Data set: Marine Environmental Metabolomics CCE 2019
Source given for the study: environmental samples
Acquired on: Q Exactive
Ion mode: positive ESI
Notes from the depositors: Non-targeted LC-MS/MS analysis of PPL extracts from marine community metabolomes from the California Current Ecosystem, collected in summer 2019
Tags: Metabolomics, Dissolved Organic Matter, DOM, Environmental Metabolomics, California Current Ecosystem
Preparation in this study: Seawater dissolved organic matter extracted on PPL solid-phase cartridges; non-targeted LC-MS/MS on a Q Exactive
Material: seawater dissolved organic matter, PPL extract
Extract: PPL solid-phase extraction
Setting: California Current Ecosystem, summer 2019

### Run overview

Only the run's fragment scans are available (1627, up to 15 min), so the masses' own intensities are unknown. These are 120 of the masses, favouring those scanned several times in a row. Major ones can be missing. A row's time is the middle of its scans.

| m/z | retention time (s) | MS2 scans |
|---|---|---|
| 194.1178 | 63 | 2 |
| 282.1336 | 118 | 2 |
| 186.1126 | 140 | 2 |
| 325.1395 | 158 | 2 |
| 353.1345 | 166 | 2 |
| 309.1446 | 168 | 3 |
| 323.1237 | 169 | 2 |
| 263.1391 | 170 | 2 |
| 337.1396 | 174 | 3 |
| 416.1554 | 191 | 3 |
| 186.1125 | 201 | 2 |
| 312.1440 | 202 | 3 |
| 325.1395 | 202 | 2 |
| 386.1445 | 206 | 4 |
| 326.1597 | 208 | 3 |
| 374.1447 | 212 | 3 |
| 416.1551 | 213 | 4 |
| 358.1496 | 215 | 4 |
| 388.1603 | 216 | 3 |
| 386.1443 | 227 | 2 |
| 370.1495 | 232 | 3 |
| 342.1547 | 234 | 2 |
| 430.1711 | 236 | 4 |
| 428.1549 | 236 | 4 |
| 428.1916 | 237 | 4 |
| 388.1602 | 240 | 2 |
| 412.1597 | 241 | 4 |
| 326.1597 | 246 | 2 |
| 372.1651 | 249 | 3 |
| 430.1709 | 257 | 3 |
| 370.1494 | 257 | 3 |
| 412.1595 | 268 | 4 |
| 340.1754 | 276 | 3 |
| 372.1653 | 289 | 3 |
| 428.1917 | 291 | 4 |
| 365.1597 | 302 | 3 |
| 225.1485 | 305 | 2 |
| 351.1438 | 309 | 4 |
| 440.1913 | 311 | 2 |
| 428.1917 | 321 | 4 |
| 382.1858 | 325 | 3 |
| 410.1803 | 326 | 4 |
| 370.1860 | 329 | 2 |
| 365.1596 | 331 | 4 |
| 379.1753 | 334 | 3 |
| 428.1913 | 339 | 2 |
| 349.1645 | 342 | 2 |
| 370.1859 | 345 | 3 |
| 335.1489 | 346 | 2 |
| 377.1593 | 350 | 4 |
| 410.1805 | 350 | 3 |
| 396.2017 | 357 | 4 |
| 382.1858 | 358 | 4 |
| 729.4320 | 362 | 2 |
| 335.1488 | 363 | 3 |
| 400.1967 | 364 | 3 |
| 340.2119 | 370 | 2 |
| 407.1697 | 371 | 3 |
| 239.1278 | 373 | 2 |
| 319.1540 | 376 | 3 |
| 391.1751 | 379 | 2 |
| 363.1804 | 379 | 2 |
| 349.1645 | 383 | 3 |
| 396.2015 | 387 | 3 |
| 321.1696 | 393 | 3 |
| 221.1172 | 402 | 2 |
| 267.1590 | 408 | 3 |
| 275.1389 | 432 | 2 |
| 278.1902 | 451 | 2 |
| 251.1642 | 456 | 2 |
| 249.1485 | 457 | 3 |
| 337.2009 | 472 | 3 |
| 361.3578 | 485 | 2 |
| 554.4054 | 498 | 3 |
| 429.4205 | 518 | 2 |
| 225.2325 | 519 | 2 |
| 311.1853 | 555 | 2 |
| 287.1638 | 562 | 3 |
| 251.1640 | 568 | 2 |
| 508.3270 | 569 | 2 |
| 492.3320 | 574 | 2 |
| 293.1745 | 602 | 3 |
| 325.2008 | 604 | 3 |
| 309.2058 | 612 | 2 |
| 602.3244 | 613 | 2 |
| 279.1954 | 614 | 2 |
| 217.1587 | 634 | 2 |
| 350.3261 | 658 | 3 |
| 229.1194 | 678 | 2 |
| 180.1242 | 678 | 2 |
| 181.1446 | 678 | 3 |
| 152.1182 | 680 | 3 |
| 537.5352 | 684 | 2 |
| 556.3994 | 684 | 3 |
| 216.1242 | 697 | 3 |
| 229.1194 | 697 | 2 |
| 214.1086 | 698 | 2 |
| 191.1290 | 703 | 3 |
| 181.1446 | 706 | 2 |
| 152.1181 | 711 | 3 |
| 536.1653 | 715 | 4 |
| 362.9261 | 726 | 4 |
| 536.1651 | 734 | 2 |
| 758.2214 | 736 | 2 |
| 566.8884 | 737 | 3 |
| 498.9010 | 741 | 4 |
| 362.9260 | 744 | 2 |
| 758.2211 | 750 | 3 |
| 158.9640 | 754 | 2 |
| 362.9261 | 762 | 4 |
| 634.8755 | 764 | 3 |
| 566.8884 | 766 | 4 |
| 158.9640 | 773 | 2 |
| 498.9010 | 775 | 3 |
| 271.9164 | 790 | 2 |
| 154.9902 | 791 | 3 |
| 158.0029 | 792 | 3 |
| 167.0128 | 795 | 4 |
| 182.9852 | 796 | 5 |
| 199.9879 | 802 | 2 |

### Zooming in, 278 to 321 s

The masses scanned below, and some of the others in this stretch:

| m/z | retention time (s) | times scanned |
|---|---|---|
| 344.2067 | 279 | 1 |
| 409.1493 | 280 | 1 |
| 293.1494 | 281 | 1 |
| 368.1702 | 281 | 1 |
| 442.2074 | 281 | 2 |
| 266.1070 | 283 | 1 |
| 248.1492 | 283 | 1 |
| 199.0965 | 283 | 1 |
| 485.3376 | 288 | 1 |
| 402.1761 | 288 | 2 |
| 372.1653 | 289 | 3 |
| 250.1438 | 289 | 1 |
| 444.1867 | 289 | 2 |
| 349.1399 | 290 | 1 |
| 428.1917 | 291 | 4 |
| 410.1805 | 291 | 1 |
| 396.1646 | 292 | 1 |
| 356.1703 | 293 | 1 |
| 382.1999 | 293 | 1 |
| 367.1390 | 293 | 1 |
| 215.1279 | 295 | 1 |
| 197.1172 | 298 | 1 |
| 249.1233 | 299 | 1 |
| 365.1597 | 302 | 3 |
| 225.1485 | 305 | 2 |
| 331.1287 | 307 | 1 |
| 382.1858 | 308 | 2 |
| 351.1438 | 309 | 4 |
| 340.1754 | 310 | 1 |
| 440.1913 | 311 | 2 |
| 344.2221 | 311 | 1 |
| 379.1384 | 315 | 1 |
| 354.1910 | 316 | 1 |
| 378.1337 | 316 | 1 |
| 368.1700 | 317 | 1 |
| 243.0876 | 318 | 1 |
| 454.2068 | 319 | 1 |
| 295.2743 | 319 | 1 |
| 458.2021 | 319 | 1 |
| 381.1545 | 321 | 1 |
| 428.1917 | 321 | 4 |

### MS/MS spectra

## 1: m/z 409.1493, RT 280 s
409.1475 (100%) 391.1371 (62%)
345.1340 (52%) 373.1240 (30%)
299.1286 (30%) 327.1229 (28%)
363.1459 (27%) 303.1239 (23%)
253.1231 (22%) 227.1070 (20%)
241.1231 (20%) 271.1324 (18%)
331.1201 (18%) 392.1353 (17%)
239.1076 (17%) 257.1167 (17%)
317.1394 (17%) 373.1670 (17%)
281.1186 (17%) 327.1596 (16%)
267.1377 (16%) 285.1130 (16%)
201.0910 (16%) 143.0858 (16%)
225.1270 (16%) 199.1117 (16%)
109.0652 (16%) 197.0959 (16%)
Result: Precursor loses CH2O2 to 363.1459, CH2O2 + H2O to 345.1340. Fragments with one fitting formula: 143.0858 C11H11+, 109.0652 C7H9O+.

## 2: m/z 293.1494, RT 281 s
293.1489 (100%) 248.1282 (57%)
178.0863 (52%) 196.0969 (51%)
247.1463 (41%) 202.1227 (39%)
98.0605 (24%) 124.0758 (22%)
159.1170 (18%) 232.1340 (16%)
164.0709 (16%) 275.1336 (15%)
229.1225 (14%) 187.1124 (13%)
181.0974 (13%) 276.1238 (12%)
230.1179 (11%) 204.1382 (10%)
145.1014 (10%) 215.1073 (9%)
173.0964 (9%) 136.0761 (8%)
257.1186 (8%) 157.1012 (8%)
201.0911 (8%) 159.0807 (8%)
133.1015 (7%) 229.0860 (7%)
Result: Tentative composition C15H21N2O4+. This spectrum alone may not be enough to confirm it. Confidence 0.56.
Annotated peaks:
m/z 98.0605 C5H8NO+
m/z 124.0758 C7H10NO+
m/z 133.1015 C10H13+
m/z 136.0761 C8H10NO+
m/z 145.1014 C11H13+
m/z 157.1012 C12H13+
m/z 159.0807 C11H11O+
m/z 159.1170 C12H15+
m/z 164.0709 C9H10NO2+
m/z 173.0964 C12H13O+
m/z 178.0863 C10H12NO2+
m/z 181.0974 C9H13N2O2+
m/z 187.1124 C13H15O+
m/z 196.0969 C10H14NO3+ (loss of C5H7NO)
m/z 201.0911 C13H13O2+ (loss of C2H8N2O2)
m/z 202.1227 C13H16NO+ (loss of C2H5NO3)
m/z 204.1382 C13H18NO+ (loss of C2H3NO3)
m/z 215.1073 C14H15O2+ (loss of CH6N2O2)
m/z 229.0860 C14H13O3+
m/z 230.1179 C14H16NO2+ (loss of CH5NO2)
m/z 232.1340 C14H18NO2+ (loss of CH3NO2)
m/z 248.1282 C14H18NO3+ (loss of CH3NO)
m/z 276.1238 C15H18NO4+ (loss of NH3)
m/z 293.1489 precursor

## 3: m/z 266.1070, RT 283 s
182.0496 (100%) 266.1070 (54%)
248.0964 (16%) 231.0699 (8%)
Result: [M+H]+ of C11H15N5OS, probably CSc1nc(NCC=C(C)CO)c2[nH]cnc2n1. Confidence 0.80. Class: Imidazopyrimidines.
Possible structures for C11H15N5OS [M+H]+ (probability):
80% CSc1nc(NCC=C(C)CO)c2[nH]cnc2n1
20% other
Annotated peaks:
m/z 182.0496 C6H8N5S+ (*Nc1nc(SC)nc2nc[nH]c12)
m/z 231.0699 C11H11N4S+ (loss of H2O + NH3)
m/z 248.0964 C11H14N5S+ (loss of H2O)
m/z 266.1070 precursor

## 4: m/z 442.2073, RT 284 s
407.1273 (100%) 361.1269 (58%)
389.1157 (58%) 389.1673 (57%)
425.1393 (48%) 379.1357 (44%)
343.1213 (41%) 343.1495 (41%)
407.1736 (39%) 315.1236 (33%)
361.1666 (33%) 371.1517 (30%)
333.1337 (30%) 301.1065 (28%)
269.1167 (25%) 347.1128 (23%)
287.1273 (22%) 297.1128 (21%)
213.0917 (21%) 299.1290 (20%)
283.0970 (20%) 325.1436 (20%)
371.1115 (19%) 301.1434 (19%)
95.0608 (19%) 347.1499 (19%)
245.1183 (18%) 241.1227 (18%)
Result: The ion is C21H32NO9+. A better scan would help confirm this.

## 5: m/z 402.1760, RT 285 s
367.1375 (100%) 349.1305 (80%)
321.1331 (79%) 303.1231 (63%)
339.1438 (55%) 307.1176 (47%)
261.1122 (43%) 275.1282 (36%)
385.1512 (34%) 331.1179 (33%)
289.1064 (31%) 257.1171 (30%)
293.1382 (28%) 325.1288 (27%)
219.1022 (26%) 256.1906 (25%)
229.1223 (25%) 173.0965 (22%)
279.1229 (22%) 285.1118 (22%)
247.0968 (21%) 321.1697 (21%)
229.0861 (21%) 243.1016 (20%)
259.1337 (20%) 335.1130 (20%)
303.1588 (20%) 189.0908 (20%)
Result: The ion is C18H28NO9+. Confidence 1.00.
Annotated peaks:
m/z 173.0965 C12H13O+
m/z 189.0908 C12H13O2+
m/z 219.1022 C13H15O3+
m/z 229.1223 C15H17O2+
m/z 243.1016 C15H15O3+
m/z 256.1906 C14H26NO3+
m/z 257.1171 C16H17O3+
m/z 259.1337 C16H19O3+
m/z 261.1122 C15H17O4+
m/z 275.1282 C16H19O4+
m/z 279.1229 C15H19O5+
m/z 303.1231 C17H19O5+
m/z 307.1176 C16H19O6+
m/z 321.1331 C17H21O6+
m/z 325.1288 C16H21O7+ (loss of C2H7NO2)
m/z 331.1179 C18H19O6+
m/z 335.1130 C17H19O7+
m/z 339.1438 C17H23O7+ (loss of CH5NO2)
m/z 349.1305 C18H21O7+ (loss of 2 H2O + NH3)
m/z 385.1512 C18H25O9+ (loss of NH3)

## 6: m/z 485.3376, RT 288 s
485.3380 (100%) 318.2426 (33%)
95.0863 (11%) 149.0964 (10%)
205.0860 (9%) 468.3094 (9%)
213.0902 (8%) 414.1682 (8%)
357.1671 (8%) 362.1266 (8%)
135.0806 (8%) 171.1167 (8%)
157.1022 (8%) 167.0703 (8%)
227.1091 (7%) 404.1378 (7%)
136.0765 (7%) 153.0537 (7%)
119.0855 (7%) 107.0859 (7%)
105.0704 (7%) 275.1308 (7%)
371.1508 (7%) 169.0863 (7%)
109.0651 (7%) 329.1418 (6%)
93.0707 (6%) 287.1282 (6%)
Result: Tentative composition C29H45N2O4+. Confidence 0.60.
Annotated peaks:
m/z 93.0707 C7H9+
m/z 95.0863 C7H11+
m/z 105.0704 C8H9+
m/z 107.0859 C8H11+
m/z 109.0651 C7H9O+
m/z 119.0855 C9H11+
m/z 135.0806 C9H11O+
m/z 136.0765 C8H10NO+
m/z 149.0964 C10H13O+
m/z 157.1022 C12H13+
m/z 167.0703 C9H11O3+
m/z 169.0863 C9H13O3+
m/z 171.1167 C13H15+
m/z 205.0860 C12H13O3+
m/z 287.1282 C17H19O4+
m/z 485.3380 precursor

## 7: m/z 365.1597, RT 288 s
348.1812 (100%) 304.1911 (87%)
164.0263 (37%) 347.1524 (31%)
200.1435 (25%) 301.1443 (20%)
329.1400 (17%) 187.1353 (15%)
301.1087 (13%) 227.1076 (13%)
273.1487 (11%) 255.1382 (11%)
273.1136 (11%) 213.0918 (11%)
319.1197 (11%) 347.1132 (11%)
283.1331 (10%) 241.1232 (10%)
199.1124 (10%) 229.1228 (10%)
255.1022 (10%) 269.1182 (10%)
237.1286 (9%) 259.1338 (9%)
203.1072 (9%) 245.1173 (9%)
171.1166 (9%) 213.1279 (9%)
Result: Likely formula C19H24O7 ([M+H]+, ion C19H25O7+).

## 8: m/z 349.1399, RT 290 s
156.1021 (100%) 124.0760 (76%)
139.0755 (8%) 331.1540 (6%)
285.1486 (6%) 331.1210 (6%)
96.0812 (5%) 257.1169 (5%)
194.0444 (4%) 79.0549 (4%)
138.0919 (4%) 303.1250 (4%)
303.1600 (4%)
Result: Fragments with one fitting formula: 156.1021 C8H14NO2+, 124.0760 C7H10NO+, 96.0812 C6H10N+. Ranked ion formulas (unconfirmed): C17H21N2O6+, score 0.15.

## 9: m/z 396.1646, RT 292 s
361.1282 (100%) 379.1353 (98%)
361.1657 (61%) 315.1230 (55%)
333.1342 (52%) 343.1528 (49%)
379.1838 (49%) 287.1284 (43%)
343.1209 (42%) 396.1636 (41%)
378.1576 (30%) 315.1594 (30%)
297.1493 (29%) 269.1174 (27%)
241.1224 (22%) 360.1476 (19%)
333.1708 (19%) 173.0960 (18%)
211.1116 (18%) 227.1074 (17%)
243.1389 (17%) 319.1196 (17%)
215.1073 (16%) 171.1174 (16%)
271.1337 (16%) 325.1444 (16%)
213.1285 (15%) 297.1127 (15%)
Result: Likely formula C19H22O8 ([M+NH4]+, ion C19H26NO8+). Confidence 0.89.
Annotated peaks:
m/z 171.1174 C13H15+
m/z 173.0960 C12H13O+
m/z 211.1116 C15H15O+
m/z 213.1285 C15H17O+
m/z 215.1073 C14H15O2+
m/z 227.1074 C15H15O2+
m/z 241.1224 C16H17O2+
m/z 243.1389 C16H19O2+
m/z 269.1174 C17H17O3+
m/z 271.1337 C17H19O3+
m/z 287.1284 C17H19O4+
m/z 297.1127 C18H17O4+
m/z 315.1230 C18H19O5+
m/z 319.1196 C17H19O6+ (loss of C2H7NO2)
m/z 333.1342 C18H21O6+ (loss of CH5NO2)
m/z 361.1282 C19H21O7+ (loss of H2O + NH3)
m/z 396.1636 precursor

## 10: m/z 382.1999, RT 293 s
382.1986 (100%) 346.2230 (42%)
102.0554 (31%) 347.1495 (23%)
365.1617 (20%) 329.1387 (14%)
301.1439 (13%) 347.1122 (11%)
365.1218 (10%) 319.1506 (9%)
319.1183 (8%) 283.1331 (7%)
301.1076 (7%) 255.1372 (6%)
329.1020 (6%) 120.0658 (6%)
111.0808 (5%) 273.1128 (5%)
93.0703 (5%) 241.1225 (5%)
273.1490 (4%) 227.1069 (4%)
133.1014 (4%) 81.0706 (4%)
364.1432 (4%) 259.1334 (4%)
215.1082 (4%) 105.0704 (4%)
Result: Reads as calcium adduct ion (CaC15H33N3O4Na+). Confidence 0.56.

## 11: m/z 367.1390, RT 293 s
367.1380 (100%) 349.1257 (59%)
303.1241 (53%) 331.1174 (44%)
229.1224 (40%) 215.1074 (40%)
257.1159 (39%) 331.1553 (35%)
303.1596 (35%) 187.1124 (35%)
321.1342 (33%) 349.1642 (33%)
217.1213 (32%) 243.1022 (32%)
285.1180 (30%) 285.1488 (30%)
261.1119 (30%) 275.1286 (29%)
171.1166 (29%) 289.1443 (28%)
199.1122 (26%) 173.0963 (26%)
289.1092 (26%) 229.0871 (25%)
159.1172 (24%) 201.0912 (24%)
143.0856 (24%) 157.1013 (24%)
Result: Likely formula C18H22O8 ([M+H]+, ion C18H23O8+). Confidence 0.87.
Annotated peaks:
m/z 143.0856 C11H11+
m/z 157.1013 C12H13+
m/z 159.1172 C12H15+
m/z 171.1166 C13H15+
m/z 173.0963 C12H13O+
m/z 187.1124 C13H15O+
m/z 199.1122 C14H15O+
m/z 201.0912 C13H13O2+
m/z 215.1074 C14H15O2+
m/z 229.0871 C14H13O3+
m/z 229.1224 C15H17O2+
m/z 243.1022 C15H15O3+
m/z 275.1286 C16H19O4+ (loss of C2H4O4)
m/z 289.1443 C17H21O4+ (loss of CH2O4)
m/z 303.1241 C17H19O5+ (loss of CH2O2 + H2O)
m/z 321.1342 C17H21O6+ (loss of CH2O2)
m/z 367.1380 precursor

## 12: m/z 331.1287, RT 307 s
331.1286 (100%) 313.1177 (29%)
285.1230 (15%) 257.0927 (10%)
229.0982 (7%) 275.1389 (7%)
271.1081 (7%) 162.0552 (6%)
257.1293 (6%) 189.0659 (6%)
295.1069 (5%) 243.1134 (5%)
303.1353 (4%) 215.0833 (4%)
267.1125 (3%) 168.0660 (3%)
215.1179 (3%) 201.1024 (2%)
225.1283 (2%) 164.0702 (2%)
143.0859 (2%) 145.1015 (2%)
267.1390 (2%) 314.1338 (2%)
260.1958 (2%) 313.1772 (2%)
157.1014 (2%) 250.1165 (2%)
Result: The ion is C17H19N2O5+.

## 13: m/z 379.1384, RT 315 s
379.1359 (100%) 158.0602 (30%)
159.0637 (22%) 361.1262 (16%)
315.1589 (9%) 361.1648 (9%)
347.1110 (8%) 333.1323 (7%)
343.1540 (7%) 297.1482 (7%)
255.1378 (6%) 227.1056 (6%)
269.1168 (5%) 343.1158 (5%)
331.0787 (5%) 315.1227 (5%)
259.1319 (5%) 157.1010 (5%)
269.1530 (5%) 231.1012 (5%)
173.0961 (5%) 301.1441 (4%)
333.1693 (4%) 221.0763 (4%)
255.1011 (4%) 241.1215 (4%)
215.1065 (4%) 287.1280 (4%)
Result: Precursor loses CH2O2 + H2O to 315.1227.

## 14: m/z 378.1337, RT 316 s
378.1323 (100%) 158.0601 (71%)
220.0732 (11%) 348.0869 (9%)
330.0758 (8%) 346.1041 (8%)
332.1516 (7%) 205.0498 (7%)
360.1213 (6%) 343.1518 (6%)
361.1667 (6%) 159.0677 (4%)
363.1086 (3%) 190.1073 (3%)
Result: Ranked ion formulas (unconfirmed): C22H20NO5+, score 0.88. If C22H20NO5+: assigned product ions: 348.0869 C20H14NO5+, 205.0498 C11H9O4+, 158.0601 C10H8NO+.

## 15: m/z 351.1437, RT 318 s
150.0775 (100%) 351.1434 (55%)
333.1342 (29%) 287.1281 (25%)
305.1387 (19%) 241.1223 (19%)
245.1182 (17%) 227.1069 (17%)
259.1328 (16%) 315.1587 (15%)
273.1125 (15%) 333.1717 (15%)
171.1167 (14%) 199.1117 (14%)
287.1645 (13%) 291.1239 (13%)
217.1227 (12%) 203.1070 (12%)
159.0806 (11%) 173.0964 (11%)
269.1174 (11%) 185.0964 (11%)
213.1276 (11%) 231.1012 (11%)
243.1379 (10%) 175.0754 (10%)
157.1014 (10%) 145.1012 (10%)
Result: Likely formula C18H22O7 ([M+H]+, ion C18H23O7+). Confidence 0.86.
Annotated peaks:
m/z 145.1012 C11H13+
m/z 157.1014 C12H13+
m/z 159.0806 C11H11O+
m/z 171.1167 C13H15+
m/z 173.0964 C12H13O+
m/z 175.0754 C11H11O2+
m/z 185.0964 C13H13O+
m/z 199.1117 C14H15O+
m/z 203.1070 C13H15O2+
m/z 213.1276 C15H17O+
m/z 217.1227 C14H17O2+
m/z 227.1069 C15H15O2+
m/z 241.1223 C16H17O2+
m/z 243.1379 C16H19O2+
m/z 245.1182 C15H17O3+
m/z 259.1328 C16H19O3+ (loss of C2H4O4)
m/z 269.1174 C17H17O3+
m/z 273.1125 C16H17O4+ (loss of C2H6O3)
m/z 287.1281 C17H19O4+ (loss of CH2O2 + H2O)
m/z 291.1239 C16H19O5+ (loss of C2H4O2)
m/z 305.1387 C17H21O5+ (loss of CH2O2)
m/z 333.1342 C18H21O6+ (loss of H2O)
m/z 351.1434 precursor

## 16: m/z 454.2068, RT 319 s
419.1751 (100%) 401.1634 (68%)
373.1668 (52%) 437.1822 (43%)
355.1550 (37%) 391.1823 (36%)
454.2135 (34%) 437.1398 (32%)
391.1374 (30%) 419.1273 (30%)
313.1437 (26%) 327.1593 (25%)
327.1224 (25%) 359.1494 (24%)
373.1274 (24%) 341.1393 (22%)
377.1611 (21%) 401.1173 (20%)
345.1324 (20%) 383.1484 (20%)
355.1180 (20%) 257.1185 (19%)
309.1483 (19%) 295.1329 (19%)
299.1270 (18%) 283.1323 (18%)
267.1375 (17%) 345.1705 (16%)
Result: Likely formula C22H28O9 ([M+NH4]+, ion C22H32NO9+).

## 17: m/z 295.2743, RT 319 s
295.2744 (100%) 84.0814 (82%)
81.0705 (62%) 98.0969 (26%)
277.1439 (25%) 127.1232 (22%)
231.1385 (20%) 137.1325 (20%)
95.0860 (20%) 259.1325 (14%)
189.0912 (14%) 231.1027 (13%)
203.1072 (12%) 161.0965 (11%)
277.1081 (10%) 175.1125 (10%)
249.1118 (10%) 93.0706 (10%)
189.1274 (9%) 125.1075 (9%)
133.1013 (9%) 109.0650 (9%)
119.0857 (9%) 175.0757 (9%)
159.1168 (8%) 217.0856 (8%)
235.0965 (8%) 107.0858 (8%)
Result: Tentative composition C18H35N2O+. Confidence 0.79.
Annotated peaks:
m/z 81.0705 C6H9+
m/z 84.0814 C5H10N+
m/z 93.0706 C7H9+
m/z 95.0860 C7H11+
m/z 98.0969 C6H12N+
m/z 107.0858 C8H11+
m/z 109.0650 C7H9O+
m/z 119.0857 C9H11+
m/z 125.1075 C7H13N2+
m/z 127.1232 C7H15N2+
m/z 133.1013 C10H13+
m/z 137.1325 C10H17+
m/z 159.1168 C12H15+
m/z 161.0965 C11H13O+
m/z 295.2744 precursor

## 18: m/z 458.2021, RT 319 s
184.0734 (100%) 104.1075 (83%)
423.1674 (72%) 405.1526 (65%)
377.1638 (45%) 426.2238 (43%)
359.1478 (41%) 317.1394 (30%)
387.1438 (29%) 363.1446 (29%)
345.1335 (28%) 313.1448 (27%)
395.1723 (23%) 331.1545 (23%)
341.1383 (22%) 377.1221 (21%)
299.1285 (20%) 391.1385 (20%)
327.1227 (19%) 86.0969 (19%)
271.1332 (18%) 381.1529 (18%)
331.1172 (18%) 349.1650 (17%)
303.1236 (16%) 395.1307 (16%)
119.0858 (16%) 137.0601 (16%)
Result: Precursor loses H2O + NH3 to 423.1674. Ranked ion formulas (unconfirmed): C21H32NO10+, score 0.51. If C21H32NO10+: fragment formulas: 423.1674 C21H27O9+, 395.1723 C20H27O8+, 387.1438 C21H23O7+, 363.1446 C19H23O7+, 349.1650 C19H25O6+, 345.1335 C19H21O6+, 341.1383 C20H21O5+, 331.1545 C19H23O5+, 327.1227 C19H19O5+, 317.1394 C18H21O5+, 313.1448 C19H21O4+, 299.1285 C18H19O4+, 137.0601 C8H9O2+, 119.0858 C9H11+.

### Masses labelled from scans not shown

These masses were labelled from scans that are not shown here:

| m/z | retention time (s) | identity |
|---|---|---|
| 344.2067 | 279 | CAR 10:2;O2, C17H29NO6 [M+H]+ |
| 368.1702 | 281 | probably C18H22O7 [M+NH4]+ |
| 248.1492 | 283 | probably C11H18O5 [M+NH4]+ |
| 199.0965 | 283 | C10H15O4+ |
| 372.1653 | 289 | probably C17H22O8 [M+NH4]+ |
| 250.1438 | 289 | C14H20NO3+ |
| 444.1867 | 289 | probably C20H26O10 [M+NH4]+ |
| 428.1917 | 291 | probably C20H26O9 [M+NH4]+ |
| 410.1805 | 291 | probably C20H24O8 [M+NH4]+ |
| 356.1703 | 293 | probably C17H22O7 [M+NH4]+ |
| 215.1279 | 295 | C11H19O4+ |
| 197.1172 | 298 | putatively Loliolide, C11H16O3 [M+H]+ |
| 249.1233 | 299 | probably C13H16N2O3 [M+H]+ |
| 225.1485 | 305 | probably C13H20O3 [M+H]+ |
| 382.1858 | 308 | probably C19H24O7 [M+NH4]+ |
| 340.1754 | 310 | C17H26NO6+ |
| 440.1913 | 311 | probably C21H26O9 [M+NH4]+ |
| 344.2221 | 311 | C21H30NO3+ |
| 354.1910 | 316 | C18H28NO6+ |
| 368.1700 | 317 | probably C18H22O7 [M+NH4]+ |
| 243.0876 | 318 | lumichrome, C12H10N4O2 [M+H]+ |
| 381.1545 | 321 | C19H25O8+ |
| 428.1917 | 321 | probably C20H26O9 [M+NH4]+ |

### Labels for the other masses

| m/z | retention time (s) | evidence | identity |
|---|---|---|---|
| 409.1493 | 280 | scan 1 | unlabelled |
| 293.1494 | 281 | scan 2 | tentatively C15H21N2O4+ |
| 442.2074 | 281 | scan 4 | probably C21H32NO9+ |
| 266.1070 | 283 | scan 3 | likely CSc1nc(NCC=C(C)CO)c2[nH]cnc2n1, C11H15N5OS [M+H]+ |
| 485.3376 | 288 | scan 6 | tentatively C29H45N2O4+ |
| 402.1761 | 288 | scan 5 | C18H28NO9+ |
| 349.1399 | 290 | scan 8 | unlabelled |
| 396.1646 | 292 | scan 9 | probably C19H22O8 [M+NH4]+ |
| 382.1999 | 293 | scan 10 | probably a calcium adduct ion |
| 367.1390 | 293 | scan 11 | probably C18H22O8 [M+H]+ |
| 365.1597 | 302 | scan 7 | probably C19H24O7 [M+H]+ |
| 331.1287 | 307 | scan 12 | probably C17H19N2O5+ |
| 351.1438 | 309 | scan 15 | probably C18H22O7 [M+H]+ |
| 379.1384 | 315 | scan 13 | unlabelled |
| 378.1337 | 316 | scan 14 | unlabelled |
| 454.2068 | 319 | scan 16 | probably C22H28O9 [M+NH4]+ |
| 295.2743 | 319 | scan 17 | tentatively C18H35N2O+ |
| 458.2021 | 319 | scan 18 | unlabelled |